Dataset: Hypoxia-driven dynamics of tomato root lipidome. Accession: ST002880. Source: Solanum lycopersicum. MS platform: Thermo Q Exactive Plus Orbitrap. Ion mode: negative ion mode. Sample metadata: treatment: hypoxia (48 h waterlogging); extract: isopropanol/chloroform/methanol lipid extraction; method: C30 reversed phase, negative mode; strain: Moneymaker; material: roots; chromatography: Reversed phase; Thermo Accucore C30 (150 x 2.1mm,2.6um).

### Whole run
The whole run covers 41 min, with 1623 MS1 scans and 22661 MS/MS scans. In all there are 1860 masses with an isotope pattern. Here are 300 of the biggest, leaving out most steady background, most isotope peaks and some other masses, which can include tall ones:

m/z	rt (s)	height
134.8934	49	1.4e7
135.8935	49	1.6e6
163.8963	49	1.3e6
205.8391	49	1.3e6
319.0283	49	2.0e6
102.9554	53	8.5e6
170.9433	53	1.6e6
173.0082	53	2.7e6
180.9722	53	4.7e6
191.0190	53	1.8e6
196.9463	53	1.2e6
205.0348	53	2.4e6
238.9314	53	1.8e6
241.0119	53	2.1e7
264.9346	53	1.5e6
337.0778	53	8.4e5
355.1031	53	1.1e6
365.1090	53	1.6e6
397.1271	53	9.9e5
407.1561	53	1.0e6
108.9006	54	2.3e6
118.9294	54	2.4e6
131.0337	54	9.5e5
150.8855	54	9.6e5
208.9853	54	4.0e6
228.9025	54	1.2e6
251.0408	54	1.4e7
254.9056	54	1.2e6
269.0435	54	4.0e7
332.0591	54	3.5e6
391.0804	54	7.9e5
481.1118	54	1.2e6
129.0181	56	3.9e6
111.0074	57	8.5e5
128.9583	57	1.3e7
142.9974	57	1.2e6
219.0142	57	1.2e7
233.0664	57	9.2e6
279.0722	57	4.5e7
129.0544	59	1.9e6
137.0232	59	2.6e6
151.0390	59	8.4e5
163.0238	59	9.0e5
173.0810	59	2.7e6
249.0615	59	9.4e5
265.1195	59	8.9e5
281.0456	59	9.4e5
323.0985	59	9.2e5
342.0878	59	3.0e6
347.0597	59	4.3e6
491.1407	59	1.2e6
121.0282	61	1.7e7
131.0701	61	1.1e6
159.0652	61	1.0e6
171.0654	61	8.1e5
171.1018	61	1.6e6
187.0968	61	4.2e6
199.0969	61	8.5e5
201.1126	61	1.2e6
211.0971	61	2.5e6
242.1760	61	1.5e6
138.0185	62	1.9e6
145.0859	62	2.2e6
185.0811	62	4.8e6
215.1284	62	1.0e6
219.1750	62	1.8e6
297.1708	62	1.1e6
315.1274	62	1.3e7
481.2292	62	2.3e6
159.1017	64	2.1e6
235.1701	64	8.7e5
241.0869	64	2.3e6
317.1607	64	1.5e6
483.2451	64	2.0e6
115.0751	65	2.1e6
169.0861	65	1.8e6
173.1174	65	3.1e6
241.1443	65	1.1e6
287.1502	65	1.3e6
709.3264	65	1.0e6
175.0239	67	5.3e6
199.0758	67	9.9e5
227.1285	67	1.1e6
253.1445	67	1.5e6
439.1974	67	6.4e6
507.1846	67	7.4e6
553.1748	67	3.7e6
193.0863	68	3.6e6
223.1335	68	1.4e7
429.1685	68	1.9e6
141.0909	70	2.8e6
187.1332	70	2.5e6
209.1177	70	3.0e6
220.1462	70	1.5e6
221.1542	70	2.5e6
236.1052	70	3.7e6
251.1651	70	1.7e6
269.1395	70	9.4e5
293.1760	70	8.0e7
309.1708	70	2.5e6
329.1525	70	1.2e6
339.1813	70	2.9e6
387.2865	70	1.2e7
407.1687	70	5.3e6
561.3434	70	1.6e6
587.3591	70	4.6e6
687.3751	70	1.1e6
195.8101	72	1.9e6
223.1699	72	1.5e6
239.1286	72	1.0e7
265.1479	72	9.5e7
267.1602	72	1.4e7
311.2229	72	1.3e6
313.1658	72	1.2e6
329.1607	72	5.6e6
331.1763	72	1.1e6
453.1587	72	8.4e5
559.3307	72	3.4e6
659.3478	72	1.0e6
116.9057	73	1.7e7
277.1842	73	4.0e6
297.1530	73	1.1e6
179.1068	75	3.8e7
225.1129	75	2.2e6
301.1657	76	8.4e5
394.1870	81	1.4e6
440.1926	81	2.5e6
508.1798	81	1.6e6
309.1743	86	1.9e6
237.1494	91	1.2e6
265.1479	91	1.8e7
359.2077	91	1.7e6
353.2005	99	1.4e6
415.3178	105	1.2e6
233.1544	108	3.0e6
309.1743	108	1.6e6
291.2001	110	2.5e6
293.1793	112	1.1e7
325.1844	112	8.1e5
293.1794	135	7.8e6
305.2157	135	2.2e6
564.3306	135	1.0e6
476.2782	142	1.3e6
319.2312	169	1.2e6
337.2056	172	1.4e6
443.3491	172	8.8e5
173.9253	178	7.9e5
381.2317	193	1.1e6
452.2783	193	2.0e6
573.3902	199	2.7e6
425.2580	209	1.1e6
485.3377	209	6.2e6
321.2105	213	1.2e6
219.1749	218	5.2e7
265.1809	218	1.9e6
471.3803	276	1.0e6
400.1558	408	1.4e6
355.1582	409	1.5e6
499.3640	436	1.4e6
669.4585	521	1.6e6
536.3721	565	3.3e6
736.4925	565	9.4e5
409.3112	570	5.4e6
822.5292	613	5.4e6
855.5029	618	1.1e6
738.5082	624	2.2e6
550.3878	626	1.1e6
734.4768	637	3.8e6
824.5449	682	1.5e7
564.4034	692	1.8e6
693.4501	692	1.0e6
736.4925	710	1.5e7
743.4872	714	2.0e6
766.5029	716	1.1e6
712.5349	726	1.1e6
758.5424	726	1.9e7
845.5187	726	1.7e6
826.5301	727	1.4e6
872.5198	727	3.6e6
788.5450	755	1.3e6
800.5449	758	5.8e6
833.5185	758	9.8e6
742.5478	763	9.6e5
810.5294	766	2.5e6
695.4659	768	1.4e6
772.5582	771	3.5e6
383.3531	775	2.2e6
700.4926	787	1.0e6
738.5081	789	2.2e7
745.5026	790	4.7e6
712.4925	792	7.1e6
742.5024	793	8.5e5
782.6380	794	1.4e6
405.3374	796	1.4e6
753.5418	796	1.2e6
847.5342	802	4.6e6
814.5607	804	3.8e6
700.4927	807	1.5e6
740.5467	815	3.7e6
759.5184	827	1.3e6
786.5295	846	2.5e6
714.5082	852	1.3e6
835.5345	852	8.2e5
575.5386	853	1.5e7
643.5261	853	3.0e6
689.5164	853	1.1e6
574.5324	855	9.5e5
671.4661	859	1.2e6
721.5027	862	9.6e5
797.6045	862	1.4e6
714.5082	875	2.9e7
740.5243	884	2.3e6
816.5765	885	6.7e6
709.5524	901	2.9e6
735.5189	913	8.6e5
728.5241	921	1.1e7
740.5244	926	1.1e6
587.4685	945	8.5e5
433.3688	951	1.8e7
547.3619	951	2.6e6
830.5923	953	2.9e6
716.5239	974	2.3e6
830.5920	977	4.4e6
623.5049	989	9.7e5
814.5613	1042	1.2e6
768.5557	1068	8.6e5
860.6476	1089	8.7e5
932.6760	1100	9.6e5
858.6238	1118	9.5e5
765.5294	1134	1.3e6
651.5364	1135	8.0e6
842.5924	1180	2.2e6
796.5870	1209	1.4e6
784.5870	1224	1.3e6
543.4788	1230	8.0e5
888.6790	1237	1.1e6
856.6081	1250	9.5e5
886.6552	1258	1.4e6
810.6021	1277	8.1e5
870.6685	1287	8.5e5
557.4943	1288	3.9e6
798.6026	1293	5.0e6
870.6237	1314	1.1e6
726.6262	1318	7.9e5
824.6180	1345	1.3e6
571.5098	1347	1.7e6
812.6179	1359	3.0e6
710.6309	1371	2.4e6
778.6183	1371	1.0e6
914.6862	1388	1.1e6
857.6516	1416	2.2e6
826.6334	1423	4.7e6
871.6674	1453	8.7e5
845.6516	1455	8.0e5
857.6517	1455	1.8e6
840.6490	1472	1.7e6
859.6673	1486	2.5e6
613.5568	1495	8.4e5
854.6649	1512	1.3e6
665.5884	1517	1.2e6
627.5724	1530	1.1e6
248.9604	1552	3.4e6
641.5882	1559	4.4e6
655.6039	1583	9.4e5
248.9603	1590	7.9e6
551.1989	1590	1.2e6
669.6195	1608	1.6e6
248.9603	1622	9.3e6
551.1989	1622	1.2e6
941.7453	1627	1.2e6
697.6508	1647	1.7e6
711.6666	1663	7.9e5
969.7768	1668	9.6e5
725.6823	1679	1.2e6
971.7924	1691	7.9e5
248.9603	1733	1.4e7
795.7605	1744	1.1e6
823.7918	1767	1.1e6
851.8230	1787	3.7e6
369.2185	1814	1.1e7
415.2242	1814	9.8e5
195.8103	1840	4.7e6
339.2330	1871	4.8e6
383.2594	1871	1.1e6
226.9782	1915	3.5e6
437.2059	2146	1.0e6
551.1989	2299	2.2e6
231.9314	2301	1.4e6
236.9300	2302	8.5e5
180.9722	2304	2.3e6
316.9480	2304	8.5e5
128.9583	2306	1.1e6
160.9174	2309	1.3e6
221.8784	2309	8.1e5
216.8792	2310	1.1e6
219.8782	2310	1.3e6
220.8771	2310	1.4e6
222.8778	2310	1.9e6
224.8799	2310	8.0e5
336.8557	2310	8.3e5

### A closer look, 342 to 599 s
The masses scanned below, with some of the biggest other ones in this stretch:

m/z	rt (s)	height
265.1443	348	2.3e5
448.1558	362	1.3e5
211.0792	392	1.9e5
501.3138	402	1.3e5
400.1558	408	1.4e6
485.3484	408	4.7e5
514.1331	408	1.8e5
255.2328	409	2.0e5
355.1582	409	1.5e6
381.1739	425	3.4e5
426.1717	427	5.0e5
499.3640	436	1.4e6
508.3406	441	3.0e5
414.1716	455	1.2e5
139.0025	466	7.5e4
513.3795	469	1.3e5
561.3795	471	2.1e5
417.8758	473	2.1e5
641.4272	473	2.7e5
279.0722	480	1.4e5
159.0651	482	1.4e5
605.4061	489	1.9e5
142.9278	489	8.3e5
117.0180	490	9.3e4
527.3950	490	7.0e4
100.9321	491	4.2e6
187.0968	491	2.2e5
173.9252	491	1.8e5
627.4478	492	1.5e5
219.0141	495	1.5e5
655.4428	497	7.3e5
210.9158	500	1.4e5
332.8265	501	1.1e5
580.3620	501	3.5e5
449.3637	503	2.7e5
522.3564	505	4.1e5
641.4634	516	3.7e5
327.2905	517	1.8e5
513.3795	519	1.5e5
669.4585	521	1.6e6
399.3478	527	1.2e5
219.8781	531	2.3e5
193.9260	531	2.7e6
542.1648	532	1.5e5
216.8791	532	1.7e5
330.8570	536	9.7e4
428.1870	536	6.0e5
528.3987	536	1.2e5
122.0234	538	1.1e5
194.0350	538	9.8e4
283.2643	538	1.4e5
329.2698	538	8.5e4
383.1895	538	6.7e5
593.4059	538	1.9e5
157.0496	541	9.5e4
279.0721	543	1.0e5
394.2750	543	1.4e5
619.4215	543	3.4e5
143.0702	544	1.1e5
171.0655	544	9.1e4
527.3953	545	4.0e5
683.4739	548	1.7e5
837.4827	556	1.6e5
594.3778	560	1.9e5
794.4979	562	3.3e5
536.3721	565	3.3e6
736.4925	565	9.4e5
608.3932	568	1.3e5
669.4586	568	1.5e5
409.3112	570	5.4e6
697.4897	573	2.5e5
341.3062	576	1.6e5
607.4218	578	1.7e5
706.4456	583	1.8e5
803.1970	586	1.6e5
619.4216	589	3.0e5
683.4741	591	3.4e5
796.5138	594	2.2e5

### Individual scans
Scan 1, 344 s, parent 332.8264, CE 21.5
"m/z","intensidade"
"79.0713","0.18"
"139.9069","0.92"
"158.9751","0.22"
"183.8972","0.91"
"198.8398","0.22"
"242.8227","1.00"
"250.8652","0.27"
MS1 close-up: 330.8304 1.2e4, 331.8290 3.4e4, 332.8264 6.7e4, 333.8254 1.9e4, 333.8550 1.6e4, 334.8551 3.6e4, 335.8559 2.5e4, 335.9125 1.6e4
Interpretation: Reads as inorganic or metal-containing ion. (p = 0.80)

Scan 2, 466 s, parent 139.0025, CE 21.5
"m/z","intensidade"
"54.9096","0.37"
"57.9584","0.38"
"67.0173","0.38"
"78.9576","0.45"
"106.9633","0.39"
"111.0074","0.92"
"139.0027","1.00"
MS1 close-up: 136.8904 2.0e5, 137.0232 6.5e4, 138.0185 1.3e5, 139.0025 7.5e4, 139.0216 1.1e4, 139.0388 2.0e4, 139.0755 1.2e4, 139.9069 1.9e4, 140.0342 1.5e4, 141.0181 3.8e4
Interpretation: Reads as inorganic or metal-containing ion. (p = 0.65)

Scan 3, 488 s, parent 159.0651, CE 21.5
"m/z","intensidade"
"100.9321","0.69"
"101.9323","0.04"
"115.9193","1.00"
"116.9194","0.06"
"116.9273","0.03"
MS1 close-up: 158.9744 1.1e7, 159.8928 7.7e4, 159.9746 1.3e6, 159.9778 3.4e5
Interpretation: Reads as inorganic or metal-containing ion. (p = 0.80) The spectrum may be mixed.

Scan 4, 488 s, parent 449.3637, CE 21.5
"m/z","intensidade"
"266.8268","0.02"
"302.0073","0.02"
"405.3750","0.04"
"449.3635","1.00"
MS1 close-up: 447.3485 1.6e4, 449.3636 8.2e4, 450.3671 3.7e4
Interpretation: C28H49O4-; most likely C28H50O4 as [M-H]-. No structure assigned.

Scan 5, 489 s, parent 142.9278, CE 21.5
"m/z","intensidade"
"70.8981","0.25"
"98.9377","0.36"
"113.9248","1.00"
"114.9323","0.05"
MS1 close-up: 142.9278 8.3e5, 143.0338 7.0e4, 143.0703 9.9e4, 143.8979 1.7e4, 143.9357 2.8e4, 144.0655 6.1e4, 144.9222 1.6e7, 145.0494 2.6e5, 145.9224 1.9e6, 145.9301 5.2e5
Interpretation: Reads as inorganic or metal-containing ion. (p = 0.80)

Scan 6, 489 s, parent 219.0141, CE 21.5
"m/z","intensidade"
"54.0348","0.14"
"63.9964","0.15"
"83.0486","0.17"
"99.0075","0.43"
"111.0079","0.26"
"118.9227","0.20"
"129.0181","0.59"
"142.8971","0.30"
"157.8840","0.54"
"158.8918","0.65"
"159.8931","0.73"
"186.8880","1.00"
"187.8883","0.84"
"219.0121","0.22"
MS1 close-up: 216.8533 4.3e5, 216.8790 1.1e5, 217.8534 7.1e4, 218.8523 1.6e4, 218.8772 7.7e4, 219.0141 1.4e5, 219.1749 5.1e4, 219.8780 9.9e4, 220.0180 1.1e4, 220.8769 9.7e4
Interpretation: Reads as inorganic or metal-containing ion. (p = 0.80)

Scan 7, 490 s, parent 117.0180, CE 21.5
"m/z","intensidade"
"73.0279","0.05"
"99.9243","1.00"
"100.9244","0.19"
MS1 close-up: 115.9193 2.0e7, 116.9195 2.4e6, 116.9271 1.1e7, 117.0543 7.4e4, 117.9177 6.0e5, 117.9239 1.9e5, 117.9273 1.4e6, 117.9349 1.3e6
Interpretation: Reads as inorganic or metal-containing ion. (p = 0.80) The spectrum may be mixed.

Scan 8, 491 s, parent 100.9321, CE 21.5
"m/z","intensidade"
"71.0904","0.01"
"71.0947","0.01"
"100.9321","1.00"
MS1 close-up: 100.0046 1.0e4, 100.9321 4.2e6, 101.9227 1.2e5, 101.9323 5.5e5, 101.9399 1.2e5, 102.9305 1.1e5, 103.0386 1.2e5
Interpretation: Reads as inorganic or metal-containing ion. This scan alone may not settle the call. (p = 0.78)

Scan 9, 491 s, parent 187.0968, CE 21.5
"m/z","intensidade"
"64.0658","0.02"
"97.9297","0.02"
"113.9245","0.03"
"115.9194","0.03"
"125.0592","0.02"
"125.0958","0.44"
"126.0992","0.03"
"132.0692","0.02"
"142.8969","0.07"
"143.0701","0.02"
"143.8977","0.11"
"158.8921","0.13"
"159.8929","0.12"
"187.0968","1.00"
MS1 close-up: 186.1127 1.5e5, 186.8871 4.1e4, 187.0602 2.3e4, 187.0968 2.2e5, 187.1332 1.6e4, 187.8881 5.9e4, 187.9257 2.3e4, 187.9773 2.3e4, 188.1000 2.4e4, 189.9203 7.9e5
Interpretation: Reads as inorganic or metal-containing ion. This scan alone may not settle the call. (p = 0.78)

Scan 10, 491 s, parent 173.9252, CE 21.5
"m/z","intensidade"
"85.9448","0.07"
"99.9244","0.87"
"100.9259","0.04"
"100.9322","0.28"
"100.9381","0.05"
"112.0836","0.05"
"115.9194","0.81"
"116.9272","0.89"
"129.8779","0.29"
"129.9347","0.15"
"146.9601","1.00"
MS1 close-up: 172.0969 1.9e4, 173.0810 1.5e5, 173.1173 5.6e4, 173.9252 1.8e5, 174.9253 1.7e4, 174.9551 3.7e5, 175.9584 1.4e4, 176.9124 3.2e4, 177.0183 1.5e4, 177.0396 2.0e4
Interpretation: Reads as inorganic or metal-containing ion. (p = 0.80)

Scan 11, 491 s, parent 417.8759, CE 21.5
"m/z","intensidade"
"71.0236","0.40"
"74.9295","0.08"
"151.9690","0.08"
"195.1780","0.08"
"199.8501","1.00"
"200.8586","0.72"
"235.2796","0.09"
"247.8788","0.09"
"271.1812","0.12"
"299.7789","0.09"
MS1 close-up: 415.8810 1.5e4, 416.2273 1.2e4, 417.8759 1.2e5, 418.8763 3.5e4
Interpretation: Reads as inorganic or metal-containing ion. (p = 0.80)

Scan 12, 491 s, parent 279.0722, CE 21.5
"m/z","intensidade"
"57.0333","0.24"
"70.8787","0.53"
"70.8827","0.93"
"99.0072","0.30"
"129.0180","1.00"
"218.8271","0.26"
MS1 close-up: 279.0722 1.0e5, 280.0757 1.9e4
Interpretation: Ion formula probably C10H15O9-. This scan alone may not settle the call.

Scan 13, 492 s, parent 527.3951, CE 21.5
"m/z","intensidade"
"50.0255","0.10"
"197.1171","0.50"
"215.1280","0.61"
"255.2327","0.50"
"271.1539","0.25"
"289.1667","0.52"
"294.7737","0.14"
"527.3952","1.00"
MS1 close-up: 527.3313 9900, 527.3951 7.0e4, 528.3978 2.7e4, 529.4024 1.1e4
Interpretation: Ion formula C30H55O7-; adduct and structure open.

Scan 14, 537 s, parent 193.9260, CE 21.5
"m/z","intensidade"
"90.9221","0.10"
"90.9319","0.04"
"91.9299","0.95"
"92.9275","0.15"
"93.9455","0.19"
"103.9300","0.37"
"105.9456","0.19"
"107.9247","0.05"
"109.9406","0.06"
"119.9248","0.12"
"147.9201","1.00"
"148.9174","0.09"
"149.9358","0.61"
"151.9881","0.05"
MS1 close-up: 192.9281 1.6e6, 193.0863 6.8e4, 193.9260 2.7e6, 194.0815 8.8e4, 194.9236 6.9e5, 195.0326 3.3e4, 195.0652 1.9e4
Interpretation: Reads as inorganic or metal-containing ion. (p = 0.80)

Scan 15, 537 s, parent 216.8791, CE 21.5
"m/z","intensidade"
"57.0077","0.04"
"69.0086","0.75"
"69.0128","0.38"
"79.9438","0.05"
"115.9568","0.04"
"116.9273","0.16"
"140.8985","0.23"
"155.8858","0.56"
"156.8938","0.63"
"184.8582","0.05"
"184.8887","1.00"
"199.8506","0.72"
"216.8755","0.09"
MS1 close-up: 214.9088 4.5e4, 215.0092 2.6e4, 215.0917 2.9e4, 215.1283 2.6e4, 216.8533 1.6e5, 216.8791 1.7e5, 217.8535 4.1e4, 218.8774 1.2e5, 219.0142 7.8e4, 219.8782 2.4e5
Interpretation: Reads as inorganic or metal-containing ion. (p = 0.80)

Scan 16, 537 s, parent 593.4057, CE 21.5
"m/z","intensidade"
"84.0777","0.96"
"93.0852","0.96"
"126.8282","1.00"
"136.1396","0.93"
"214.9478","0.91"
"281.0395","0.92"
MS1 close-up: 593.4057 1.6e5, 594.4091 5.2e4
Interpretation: Ion formula C34H57O8-; adduct and structure open. This scan alone may not settle the call. Some main peaks are unassigned, so the spectrum may be mixed.

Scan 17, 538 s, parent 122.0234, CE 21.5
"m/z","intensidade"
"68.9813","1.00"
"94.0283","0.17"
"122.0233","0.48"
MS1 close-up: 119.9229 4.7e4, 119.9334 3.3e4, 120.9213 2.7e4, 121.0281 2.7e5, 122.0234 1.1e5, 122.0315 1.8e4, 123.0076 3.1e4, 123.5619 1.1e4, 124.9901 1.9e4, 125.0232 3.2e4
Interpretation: Reads as inorganic or metal-containing ion. This scan alone may not settle the call. (p = 0.78)

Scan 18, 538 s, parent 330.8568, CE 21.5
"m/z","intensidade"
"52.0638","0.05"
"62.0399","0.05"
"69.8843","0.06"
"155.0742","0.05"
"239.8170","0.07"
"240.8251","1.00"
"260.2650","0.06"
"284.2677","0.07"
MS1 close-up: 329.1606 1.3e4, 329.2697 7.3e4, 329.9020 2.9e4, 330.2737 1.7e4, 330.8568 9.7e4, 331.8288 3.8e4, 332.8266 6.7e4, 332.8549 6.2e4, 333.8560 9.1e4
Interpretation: Reads as inorganic or metal-containing ion. This scan alone may not settle the call. (p = 0.78)

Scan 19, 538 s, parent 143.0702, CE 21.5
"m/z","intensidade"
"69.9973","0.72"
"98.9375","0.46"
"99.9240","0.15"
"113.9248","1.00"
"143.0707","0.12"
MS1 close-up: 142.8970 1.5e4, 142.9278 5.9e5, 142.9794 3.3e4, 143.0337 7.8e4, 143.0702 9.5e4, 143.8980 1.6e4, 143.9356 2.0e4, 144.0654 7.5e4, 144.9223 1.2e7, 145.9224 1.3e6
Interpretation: Reads as inorganic or metal-containing ion. This scan alone may not settle the call. (p = 0.78) The spectrum may be mixed.

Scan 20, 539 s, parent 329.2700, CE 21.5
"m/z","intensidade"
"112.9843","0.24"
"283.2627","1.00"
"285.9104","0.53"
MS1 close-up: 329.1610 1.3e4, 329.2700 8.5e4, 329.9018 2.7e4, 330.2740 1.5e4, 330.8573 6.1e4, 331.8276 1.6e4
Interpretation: Ion formula C19H37O4-; adduct and structure open.

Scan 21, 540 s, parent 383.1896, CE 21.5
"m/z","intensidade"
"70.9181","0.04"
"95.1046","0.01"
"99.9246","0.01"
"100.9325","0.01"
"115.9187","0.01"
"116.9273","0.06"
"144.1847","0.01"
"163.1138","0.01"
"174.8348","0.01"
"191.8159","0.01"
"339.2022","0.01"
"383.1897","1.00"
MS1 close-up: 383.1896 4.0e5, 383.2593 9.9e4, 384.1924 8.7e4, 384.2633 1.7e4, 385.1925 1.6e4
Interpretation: Reads as iron adduct ion (FeC16H38NO3Cl-). (p = 0.51)

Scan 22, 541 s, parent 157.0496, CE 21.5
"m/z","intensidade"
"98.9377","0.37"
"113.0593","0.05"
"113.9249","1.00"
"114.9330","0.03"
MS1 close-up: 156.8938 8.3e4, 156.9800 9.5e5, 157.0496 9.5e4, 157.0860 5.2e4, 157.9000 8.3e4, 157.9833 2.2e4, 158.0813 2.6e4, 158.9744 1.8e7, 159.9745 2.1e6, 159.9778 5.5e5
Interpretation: Reads as inorganic or metal-containing ion. (p = 0.80) The spectrum may be mixed.

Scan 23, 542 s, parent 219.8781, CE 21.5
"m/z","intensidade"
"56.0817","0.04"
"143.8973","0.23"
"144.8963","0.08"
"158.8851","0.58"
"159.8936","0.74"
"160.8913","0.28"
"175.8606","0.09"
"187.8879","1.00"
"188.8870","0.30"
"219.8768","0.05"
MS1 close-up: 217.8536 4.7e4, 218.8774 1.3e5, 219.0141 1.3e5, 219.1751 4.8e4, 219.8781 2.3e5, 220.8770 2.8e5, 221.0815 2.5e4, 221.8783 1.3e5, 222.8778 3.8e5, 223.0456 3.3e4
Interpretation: Reads as inorganic or metal-containing ion. (p = 0.80)

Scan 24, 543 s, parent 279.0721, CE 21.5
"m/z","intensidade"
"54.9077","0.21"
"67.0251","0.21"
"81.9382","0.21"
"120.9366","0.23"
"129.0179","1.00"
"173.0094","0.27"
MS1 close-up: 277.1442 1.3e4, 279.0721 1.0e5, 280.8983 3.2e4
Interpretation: Ion formula probably C10H15O9-. This scan alone may not settle the call.

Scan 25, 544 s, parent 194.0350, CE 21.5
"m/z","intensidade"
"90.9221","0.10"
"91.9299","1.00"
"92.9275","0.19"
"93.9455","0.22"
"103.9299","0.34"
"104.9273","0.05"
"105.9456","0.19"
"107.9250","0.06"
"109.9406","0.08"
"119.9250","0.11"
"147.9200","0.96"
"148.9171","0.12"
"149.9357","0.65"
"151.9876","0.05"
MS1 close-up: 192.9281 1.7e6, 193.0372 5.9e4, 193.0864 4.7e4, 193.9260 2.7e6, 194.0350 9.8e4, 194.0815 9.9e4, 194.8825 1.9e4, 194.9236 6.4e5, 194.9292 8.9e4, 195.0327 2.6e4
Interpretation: Reads as inorganic or metal-containing ion. (p = 0.80) The spectrum may be mixed.

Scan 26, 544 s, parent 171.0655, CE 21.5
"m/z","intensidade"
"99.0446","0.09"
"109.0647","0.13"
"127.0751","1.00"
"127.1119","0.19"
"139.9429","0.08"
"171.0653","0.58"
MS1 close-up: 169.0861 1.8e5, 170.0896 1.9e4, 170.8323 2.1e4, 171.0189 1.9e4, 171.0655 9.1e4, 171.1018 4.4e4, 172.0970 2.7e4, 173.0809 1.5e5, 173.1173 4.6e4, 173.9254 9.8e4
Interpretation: Mass differences fit CO2 to 127.0751.

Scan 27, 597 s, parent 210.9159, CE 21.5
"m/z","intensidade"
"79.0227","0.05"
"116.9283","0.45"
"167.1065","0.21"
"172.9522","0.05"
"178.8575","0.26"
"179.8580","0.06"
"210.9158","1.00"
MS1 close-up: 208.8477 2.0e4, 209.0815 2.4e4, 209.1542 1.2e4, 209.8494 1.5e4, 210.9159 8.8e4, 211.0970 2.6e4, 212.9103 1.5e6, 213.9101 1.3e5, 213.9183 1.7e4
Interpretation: Reads as inorganic or metal-containing ion. (p = 0.80)

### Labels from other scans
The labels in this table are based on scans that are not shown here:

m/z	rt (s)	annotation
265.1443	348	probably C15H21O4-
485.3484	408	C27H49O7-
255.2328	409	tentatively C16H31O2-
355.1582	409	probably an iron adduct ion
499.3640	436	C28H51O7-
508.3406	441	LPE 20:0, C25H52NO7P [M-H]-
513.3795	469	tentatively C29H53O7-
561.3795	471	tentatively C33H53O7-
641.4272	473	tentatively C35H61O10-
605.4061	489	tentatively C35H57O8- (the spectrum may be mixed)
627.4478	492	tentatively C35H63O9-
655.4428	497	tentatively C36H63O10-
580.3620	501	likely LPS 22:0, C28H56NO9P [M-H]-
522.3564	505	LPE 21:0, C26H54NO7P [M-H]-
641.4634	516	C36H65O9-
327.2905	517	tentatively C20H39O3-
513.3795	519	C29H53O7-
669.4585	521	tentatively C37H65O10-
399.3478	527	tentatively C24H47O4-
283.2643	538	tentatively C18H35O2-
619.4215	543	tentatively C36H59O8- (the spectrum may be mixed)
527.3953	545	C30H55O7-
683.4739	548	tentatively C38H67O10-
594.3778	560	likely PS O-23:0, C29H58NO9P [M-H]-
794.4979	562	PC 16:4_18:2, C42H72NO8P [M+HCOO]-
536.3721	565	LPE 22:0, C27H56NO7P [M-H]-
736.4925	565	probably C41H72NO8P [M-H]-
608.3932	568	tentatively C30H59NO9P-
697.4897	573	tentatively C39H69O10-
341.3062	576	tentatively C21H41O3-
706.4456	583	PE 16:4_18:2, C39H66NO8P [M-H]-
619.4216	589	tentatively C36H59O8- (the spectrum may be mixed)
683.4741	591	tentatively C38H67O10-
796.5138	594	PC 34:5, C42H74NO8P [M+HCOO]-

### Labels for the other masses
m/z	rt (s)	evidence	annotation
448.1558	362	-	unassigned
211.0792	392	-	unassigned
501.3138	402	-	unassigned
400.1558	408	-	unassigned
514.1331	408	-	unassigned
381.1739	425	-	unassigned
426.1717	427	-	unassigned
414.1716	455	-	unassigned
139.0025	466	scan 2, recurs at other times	probably an inorganic or metal-containing ion (perhaps background, or a peak's tail)
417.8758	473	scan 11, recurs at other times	probably an inorganic or metal-containing ion (perhaps background, or a peak's tail)
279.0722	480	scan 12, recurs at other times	tentatively C10H15O9- (perhaps background, or a peak's tail)
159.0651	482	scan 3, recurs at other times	probably an inorganic or metal-containing ion (perhaps background, or a peak's tail)
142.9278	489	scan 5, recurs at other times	probably an inorganic or metal-containing ion (perhaps background, or a peak's tail)
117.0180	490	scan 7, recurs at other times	probably an inorganic or metal-containing ion (perhaps background, or a peak's tail)
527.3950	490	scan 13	probably C30H55O7-
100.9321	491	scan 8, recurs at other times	probably an inorganic or metal-containing ion (perhaps background, or a peak's tail)
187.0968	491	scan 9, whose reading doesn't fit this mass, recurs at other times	unassigned (perhaps background, or a peak's tail)
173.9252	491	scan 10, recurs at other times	probably an inorganic or metal-containing ion (perhaps background, or a peak's tail)
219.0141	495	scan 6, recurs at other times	probably an inorganic or metal-containing ion (perhaps background, or a peak's tail)
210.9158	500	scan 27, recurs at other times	probably an inorganic or metal-containing ion (perhaps background, or a peak's tail)
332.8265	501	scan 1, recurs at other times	probably an inorganic or metal-containing ion (perhaps background, or a peak's tail)
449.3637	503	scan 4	probably C28H50O4 [M-H]-
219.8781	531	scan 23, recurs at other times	probably an inorganic or metal-containing ion (perhaps background, or a peak's tail)
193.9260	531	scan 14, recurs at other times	probably an inorganic or metal-containing ion (perhaps background, or a peak's tail)
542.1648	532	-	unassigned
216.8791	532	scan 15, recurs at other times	probably an inorganic or metal-containing ion (perhaps background, or a peak's tail)
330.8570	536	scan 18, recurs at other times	probably an inorganic or metal-containing ion (perhaps background, or a peak's tail)
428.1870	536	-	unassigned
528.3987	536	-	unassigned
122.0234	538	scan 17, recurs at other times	probably an inorganic or metal-containing ion (perhaps background, or a peak's tail)
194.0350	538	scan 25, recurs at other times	probably an inorganic or metal-containing ion (perhaps background, or a peak's tail)
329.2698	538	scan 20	probably C19H37O4-
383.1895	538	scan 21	probably an iron adduct ion
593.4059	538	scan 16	probably C34H57O8- (the spectrum may be mixed)
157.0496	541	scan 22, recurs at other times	probably an inorganic or metal-containing ion (perhaps background, or a peak's tail)
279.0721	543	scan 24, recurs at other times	tentatively C10H15O9- (perhaps background, or a peak's tail)
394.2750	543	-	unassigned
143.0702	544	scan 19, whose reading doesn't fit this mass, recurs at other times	unassigned (perhaps background, or a peak's tail)
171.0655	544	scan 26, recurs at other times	unassigned (perhaps background, or a peak's tail)
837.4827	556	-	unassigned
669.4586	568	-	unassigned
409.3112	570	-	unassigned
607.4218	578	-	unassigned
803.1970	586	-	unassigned